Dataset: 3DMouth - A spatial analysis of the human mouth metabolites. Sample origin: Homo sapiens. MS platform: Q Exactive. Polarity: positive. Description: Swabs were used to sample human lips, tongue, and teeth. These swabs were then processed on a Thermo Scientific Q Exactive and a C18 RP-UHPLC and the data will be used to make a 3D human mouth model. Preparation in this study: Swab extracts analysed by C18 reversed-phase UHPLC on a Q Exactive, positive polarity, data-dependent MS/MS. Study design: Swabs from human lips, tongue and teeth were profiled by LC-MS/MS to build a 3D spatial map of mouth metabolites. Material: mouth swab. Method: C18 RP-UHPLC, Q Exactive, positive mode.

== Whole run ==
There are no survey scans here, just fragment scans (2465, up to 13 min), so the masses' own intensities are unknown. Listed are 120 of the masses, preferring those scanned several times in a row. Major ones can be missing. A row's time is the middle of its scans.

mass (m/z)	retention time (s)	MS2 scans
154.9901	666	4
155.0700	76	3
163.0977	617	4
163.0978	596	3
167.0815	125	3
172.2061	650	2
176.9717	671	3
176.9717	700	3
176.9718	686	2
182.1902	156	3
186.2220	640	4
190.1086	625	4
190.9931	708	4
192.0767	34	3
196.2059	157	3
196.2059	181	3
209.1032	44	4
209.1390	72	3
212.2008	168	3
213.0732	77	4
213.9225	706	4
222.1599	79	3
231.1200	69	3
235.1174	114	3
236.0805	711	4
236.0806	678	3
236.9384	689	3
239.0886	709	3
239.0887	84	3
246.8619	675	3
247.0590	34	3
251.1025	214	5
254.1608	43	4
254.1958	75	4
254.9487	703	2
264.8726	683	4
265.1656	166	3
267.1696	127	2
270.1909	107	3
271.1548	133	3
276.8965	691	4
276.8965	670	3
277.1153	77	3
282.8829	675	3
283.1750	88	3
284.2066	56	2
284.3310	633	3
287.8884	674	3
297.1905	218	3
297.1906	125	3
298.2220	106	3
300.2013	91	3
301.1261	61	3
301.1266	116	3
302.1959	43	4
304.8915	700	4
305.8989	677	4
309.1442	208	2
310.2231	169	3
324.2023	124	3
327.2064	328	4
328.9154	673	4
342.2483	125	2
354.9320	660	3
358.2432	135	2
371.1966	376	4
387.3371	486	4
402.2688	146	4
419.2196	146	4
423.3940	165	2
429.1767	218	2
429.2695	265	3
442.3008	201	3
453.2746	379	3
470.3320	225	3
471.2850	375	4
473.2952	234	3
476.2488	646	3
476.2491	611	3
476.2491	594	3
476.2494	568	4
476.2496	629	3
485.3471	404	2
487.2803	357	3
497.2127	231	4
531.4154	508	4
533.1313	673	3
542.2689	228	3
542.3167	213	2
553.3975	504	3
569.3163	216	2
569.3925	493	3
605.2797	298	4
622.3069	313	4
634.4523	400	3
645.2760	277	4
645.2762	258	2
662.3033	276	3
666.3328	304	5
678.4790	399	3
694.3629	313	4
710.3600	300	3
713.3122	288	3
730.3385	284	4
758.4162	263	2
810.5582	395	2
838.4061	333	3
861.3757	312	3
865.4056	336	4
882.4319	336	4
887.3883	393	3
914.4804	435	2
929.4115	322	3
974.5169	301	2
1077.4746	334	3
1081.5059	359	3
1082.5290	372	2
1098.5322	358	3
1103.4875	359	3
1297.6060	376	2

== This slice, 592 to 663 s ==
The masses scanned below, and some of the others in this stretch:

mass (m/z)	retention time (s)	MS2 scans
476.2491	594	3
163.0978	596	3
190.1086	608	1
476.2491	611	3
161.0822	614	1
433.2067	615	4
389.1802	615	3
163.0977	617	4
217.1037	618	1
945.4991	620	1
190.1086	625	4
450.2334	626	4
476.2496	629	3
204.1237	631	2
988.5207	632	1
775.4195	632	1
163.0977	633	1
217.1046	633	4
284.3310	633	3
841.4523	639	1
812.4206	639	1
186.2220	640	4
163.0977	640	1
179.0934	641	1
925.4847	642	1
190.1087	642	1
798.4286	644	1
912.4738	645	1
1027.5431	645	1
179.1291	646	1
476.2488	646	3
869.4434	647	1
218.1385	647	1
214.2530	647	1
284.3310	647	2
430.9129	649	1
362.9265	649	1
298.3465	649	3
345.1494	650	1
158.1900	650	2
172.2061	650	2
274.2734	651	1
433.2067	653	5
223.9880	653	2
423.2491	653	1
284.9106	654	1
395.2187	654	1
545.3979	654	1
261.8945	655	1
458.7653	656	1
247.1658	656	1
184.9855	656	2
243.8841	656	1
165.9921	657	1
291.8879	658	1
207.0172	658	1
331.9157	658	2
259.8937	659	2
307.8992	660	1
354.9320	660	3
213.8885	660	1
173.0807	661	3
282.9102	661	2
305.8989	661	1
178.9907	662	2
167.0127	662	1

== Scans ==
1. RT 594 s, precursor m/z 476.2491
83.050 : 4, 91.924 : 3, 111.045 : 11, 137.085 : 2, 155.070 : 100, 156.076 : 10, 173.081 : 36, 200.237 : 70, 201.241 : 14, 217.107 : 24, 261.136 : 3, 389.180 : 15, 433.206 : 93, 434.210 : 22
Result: Tentative formulas, best first: C26H38NO5S+, score 0.19.

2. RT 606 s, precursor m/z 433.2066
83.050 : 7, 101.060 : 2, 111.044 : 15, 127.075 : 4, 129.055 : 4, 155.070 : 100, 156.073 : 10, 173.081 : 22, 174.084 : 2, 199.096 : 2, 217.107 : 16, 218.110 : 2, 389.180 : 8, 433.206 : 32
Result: Tentatively 1,4,7,14,17,20-hexaoxacyclohexacosane-8,13,21,26-tetrone, O=C1CCCCC(=O)OCCOCCOC(=O)CCCCC(=O)OCCOCCO1 (C20H32O10, [M+H]+). (p = 0.67). Class: Carboxylic acids and derivatives.
Peak assignments:
  83.050: C5H7O+
  111.044: C6H7O2+
  127.075: C7H11O2+
  129.055: C6H9O3+
  217.107: C10H17O5+
  389.180: C18H29O9+ (C2H4O lost)
  433.206: C20H33O10+ precursor
Possible structures for C20H32O10 [M+H]+ (probability):
  1,4,7,14,17,20-hexaoxacyclohexacosane-8,13,21,26-tetrone, O=C1CCCCC(=O)OCCOCCOC(=O)CCCCC(=O)OCCOCCO1, p=0.67
  not listed, p=0.33

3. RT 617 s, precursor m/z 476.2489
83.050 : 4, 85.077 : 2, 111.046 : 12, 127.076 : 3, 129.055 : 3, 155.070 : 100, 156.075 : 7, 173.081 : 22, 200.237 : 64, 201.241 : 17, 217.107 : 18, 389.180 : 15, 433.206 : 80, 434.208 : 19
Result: Tentative formulas, best first: C22H38NO10+, score 0.35.

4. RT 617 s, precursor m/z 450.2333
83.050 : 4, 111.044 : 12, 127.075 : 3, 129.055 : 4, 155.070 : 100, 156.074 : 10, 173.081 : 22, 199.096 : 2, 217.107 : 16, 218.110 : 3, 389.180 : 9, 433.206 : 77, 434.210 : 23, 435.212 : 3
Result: [M+NH4]+ of C20H32O10, probably 1,4,7,14,17,20-hexaoxacyclohexacosane-8,13,21,26-tetrone, O=C1CCCCC(=O)OCCOCCOC(=O)CCCCC(=O)OCCOCCO1. (p = 0.74). Class: Carboxylic acids and derivatives.
Peak assignments:
  83.050: C5H7O+
  111.044: C6H7O2+
  217.107: C10H17O5+
  389.180: C18H29O9+ (C2H7NO lost)
  433.206: C20H33O10+ (NH3 lost)
Possible structures for C20H32O10 [M+NH4]+ (probability):
  1,4,7,14,17,20-hexaoxacyclohexacosane-8,13,21,26-tetrone, O=C1CCCCC(=O)OCCOCCOC(=O)CCCCC(=O)OCCOCCO1, p=0.74
  not listed, p=0.26

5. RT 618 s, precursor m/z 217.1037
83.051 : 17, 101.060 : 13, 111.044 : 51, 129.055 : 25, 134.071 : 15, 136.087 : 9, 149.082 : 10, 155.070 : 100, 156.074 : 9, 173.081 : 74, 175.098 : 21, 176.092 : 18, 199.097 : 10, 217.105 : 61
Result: Tentative formulas, best first: C8H18NaO5+, score 0.11.

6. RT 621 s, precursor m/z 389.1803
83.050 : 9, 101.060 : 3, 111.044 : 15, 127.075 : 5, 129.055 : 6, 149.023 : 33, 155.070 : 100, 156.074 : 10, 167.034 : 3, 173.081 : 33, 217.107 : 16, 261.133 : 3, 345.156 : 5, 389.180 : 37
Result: Tentatively 1,4,7,14,17-pentaoxacyclotricosane-8,13,18,23-tetrone, O=C1CCCCC(=O)OCCOC(=O)CCCCC(=O)OCCOCCO1 (C18H28O9, [M+H]+). (p = 0.65).
Peak assignments:
  83.050: C5H7O+
  111.044: C6H7O2+
  127.075: C7H11O2+
  129.055: C6H9O3+
  149.023: C8H5O3+
  217.107: C10H17O5+ (C8H12O4 lost)
  345.156: C16H25O8+ (C2H4O lost)
  389.180: C18H29O9+ precursor
Possible structures for C18H28O9 [M+H]+ (probability):
  1,4,7,14,17-pentaoxacyclotricosane-8,13,18,23-tetrone, O=C1CCCCC(=O)OCCOC(=O)CCCCC(=O)OCCOCCO1, p=0.65
  not listed, p=0.35

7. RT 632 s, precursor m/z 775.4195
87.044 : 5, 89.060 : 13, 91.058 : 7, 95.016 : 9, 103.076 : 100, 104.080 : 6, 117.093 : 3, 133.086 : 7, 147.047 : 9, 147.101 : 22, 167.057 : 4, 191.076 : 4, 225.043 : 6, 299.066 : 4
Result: Fragments with one fitting formula: 89.060 C4H9O2+, 87.044 C4H7O2+.

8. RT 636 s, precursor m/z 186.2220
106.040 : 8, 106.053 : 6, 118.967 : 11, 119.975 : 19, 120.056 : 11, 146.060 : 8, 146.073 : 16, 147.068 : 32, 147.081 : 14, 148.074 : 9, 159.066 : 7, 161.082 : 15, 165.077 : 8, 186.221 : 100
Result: Ion formula probably C12H28N+. May be an in-source fragment. Some main peaks are unassigned, so the spectrum may be mixed.

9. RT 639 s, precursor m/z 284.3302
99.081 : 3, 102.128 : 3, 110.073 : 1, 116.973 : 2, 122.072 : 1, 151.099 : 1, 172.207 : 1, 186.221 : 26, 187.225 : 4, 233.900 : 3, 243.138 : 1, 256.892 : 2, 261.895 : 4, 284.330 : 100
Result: Ion formula probably C19H42N+. This scan alone may not settle the call. (p = 0.81).
Peak assignments:
  102.128: C6H16N+ (C13H26 lost)
  172.207: C11H26N+ (C8H16 lost)
  186.221: C12H28N+ (C7H14 lost)
  284.330: C19H42N+ precursor

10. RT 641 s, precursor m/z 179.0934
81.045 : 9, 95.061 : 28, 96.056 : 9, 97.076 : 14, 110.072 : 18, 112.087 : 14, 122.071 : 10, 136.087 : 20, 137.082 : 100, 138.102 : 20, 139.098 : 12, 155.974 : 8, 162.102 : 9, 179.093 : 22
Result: C8H11N4O+; most likely C8H10N4O as [M+H]+. No structure assigned. (p = 0.85).
Peak assignments:
  81.045: C4H5N2+ (C4H6N2O lost)
  95.061: C5H7N2+ (C3H4N2O lost)
  96.056: C4H6N3+ (C4H5NO lost)
  97.076: C5H9N2+ (C3H2N2O lost)
  110.072: C5H8N3+ (C3H3NO lost)
  112.087: C5H10N3+ (C3HNO lost)
  122.071: C6H8N3+ (C2H3NO lost)
  136.087: C7H10N3+ (HNCO lost)
  137.082: C6H9N4+ (C2H2O lost)
  179.093: C8H11N4O+ precursor

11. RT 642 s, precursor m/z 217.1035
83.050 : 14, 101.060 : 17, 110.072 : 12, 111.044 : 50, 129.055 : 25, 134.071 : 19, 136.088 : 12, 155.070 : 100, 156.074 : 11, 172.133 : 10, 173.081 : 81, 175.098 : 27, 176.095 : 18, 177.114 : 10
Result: Not annotated.

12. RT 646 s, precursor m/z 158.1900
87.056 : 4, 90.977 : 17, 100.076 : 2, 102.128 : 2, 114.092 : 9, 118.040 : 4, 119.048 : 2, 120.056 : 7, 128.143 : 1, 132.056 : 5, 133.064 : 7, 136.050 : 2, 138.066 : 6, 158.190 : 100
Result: Likely inorganic or metal-containing ion. This scan alone may not settle the call. (p = 0.77)

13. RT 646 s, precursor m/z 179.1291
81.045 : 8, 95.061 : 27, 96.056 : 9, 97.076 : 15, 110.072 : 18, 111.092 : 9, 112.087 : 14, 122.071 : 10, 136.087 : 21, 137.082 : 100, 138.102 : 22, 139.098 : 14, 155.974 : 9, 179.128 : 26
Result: The ion is C9H15N4+. This scan alone may not settle the call. (p = 0.98).
Peak assignments:
  81.045: C4H5N2+ (C5H10N2 lost)
  95.061: C5H7N2+ (C4H8N2 lost)
  96.056: C4H6N3+ (C5H9N lost)
  97.076: C5H9N2+ (C4H6N2 lost)
  110.072: C5H8N3+ (C4H7N lost)
  111.092: C6H11N2+ (C3H4N2 lost)
  112.087: C5H10N3+ (C4H5N lost)
  122.071: C6H8N3+ (C3H7N lost)
  136.087: C7H10N3+ (C2H5N lost)
  137.082: C6H9N4+ (C3H6 lost)
  138.102: C7H12N3+ (C2H3N lost)
  139.098: C6H11N4+ (C3H4 lost)
  179.128: C9H15N4+ precursor

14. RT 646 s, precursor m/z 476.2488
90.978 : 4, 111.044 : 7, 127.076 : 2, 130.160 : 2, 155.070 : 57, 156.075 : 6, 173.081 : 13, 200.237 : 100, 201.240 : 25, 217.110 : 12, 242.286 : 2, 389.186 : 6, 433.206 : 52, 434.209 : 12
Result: Tentative formulas, best first: C22H38NO10+, score 0.19; C20H39NNaO10+, score 0.08.

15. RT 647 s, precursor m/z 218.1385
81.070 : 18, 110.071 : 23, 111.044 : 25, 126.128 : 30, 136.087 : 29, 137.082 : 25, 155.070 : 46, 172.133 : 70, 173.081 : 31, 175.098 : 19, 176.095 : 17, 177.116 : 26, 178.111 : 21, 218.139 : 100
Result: Ion formula probably C10H20NO4+. (p = 0.85).
Peak assignments:
  81.070: C6H9+ (C4H11NO4 lost)
  111.044: C6H7O2+
  126.128: C8H16N+ (C2H4O4 lost)
  137.082: C5H13O4+ (C5H7N lost)
  172.133: C9H18NO2+ (CH2O2 lost)
  175.098: C8H15O4+ (C2H5N lost)
  218.139: C10H20NO4+ precursor

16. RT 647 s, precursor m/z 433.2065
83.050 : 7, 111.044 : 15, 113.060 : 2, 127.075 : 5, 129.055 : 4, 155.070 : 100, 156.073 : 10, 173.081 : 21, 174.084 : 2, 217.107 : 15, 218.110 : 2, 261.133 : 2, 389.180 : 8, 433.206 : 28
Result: Tentatively 1,4,7,14,17,20-hexaoxacyclohexacosane-8,13,21,26-tetrone, O=C1CCCCC(=O)OCCOCCOC(=O)CCCCC(=O)OCCOCCO1 (C20H32O10, [M+H]+). (p = 0.67). Class: Carboxylic acids and derivatives.
Peak assignments:
  83.050: C5H7O+
  111.044: C6H7O2+
  127.075: C7H11O2+
  129.055: C6H9O3+
  217.107: C10H17O5+
  389.180: C18H29O9+ (C2H4O lost)
  433.206: C20H33O10+ precursor
Possible structures for C20H32O10 [M+H]+ (probability):
  1,4,7,14,17,20-hexaoxacyclohexacosane-8,13,21,26-tetrone, O=C1CCCCC(=O)OCCOCCOC(=O)CCCCC(=O)OCCOCCO1, p=0.67
  not listed, p=0.33

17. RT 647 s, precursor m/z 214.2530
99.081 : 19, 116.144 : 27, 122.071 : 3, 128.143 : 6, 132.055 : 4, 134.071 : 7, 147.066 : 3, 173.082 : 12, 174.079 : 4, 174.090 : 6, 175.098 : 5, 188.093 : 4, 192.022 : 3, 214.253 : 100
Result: Ion formula probably C14H32N+. This scan alone may not settle the call.

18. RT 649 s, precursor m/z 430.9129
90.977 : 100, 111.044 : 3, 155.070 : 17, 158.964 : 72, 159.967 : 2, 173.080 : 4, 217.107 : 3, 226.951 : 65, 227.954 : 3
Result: Likely salt cluster ion. (p = 0.80)

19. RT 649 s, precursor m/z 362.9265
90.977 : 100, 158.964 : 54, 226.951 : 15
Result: Likely salt cluster ion. (p = 0.94)

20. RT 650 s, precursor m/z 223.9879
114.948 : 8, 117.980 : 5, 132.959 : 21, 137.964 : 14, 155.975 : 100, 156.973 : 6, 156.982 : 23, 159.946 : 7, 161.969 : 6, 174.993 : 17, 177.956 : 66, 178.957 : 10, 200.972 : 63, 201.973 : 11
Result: Likely inorganic or metal-containing ion. (p = 0.80)

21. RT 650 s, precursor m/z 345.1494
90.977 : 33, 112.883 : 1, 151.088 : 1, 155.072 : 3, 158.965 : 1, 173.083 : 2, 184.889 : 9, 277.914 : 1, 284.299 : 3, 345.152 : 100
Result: Ion formula probably C14H26NaO8+. Another ion of the same compound would help confirm this.

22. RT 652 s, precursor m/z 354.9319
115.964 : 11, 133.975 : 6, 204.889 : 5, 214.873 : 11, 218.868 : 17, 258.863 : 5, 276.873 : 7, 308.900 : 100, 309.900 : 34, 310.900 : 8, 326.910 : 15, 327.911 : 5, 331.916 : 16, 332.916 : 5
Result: Likely inorganic or metal-containing ion. (p = 0.80)

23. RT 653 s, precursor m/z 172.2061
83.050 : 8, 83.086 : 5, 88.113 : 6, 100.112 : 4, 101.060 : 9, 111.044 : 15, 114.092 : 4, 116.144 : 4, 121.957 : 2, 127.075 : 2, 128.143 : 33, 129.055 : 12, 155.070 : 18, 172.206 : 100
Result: Ion formula probably C11H26N+. This scan alone may not settle the call.

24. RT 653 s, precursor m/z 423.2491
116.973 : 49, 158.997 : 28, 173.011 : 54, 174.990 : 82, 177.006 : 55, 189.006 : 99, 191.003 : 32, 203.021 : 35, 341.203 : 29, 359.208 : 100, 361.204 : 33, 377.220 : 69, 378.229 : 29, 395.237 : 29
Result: Mass differences fit CH3NO to 378.229.

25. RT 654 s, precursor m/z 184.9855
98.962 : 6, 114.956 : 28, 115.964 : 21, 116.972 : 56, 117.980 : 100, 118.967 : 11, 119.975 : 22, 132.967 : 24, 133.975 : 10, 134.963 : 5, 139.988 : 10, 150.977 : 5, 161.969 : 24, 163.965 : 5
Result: Likely inorganic or metal-containing ion. (p = 0.80)

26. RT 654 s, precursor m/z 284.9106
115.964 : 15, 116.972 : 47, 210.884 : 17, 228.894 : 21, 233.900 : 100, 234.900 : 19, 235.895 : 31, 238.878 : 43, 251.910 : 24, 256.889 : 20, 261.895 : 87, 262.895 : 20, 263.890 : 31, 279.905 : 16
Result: Likely inorganic or metal-containing ion. (p = 0.80)

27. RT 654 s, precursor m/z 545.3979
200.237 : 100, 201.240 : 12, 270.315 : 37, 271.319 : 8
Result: Tentative formulas, best first: C32H53N2O5+, score 0.11.

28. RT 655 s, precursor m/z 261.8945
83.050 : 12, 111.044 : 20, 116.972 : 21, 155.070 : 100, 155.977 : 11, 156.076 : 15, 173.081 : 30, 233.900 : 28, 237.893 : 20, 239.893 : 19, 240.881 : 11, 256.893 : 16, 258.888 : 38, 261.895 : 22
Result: Likely inorganic or metal-containing ion. (p = 0.80)

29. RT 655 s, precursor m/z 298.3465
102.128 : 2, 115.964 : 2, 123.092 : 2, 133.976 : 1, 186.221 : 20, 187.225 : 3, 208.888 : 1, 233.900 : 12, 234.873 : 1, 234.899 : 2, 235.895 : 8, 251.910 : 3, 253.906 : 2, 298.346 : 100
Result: Ion formula probably C20H44N+.

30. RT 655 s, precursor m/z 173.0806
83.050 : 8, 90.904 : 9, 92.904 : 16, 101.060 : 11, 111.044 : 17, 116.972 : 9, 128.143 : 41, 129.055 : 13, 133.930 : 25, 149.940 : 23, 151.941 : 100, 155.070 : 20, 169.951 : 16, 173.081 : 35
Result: The ion is C8H13O4+. This scan alone may not settle the call. Some main peaks are unassigned, so the spectrum may be mixed.

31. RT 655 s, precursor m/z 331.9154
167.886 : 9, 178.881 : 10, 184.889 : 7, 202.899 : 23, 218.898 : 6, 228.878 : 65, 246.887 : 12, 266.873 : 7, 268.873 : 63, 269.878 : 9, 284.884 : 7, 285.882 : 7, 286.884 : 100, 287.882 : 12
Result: Likely inorganic or metal-containing ion. (p = 0.80)

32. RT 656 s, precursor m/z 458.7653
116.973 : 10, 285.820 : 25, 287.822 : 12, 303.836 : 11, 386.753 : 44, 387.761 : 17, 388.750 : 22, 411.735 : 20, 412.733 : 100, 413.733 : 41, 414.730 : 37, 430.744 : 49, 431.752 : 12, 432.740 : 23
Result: Likely inorganic or metal-containing ion. (p = 0.80)

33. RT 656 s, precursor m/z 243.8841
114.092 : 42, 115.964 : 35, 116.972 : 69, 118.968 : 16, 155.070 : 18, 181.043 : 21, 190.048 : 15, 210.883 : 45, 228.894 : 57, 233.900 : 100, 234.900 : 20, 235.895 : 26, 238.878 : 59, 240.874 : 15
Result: Likely inorganic or metal-containing ion. (p = 0.80)

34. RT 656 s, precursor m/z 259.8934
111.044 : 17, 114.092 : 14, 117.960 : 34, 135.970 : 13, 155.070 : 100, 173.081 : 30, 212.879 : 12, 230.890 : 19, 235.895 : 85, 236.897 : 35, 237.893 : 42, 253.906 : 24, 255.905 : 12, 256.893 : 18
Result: Likely inorganic or metal-containing ion. (p = 0.80)

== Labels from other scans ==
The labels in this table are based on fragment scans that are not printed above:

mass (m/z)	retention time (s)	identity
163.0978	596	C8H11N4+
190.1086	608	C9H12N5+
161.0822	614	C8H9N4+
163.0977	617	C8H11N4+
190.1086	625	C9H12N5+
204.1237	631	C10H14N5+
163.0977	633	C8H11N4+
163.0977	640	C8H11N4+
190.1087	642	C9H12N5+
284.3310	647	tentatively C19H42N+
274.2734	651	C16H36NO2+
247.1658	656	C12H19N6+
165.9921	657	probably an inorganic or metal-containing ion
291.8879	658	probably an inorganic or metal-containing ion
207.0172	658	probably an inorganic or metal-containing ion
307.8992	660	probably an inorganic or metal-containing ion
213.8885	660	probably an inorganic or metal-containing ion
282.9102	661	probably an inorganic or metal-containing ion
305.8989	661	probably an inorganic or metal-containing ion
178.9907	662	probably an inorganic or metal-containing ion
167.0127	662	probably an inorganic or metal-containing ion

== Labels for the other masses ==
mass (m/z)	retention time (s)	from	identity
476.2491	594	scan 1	unknown
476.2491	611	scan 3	unknown
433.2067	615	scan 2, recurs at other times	tentatively 1,4,7,14,17,20-hexaoxacyclohexacosane-8,13,21,26-tetrone, C20H32O10 [M+H]+, usually a lab contaminant (perhaps background, or a peak's tail)
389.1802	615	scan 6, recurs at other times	tentatively 1,4,7,14,17-pentaoxacyclotricosane-8,13,18,23-tetrone, C18H28O9 [M+H]+, usually a lab contaminant (perhaps background, or a peak's tail)
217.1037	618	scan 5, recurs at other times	unknown (perhaps background, or a peak's tail)
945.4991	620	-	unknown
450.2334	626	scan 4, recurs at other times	likely 1,4,7,14,17,20-hexaoxacyclohexacosane-8,13,21,26-tetrone, C20H32O10 [M+NH4]+, usually a lab contaminant (perhaps background, or a peak's tail)
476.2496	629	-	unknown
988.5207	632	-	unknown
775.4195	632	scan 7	unknown
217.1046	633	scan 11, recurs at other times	unknown (perhaps background, or a peak's tail)
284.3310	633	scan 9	tentatively C19H42N+
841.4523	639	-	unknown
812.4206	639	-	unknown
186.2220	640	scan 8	tentatively C12H28N+ (the spectrum may be mixed)
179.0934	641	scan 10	probably C8H10N4O [M+H]+
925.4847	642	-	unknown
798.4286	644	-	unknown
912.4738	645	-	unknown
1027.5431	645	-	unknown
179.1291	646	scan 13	probably C9H15N4+
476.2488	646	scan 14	unknown
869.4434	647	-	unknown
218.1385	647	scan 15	tentatively C10H20NO4+
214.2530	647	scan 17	tentatively C14H32N+
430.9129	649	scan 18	probably a salt cluster ion
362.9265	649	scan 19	probably a salt cluster ion
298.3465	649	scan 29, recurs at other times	tentatively C20H44N+ (perhaps background, or a peak's tail)
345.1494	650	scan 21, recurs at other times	tentatively C14H26NaO8+ (perhaps background, or a peak's tail)
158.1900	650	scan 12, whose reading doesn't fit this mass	unknown
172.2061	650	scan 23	tentatively C11H26N+
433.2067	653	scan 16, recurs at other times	tentatively 1,4,7,14,17,20-hexaoxacyclohexacosane-8,13,21,26-tetrone, C20H32O10 [M+H]+, usually a lab contaminant (perhaps background, or a peak's tail)
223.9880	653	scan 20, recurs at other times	probably an inorganic or metal-containing ion (perhaps background, or a peak's tail)
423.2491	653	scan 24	unknown
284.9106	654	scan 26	probably an inorganic or metal-containing ion
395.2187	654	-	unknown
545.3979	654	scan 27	unknown
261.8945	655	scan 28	probably an inorganic or metal-containing ion
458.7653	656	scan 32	probably an inorganic or metal-containing ion
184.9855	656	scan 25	probably an inorganic or metal-containing ion
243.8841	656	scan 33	probably an inorganic or metal-containing ion
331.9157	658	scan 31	probably an inorganic or metal-containing ion
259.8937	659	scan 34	probably an inorganic or metal-containing ion
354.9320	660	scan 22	probably an inorganic or metal-containing ion
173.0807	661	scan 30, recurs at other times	probably C8H13O4+ (the spectrum may be mixed) (perhaps background, or a peak's tail)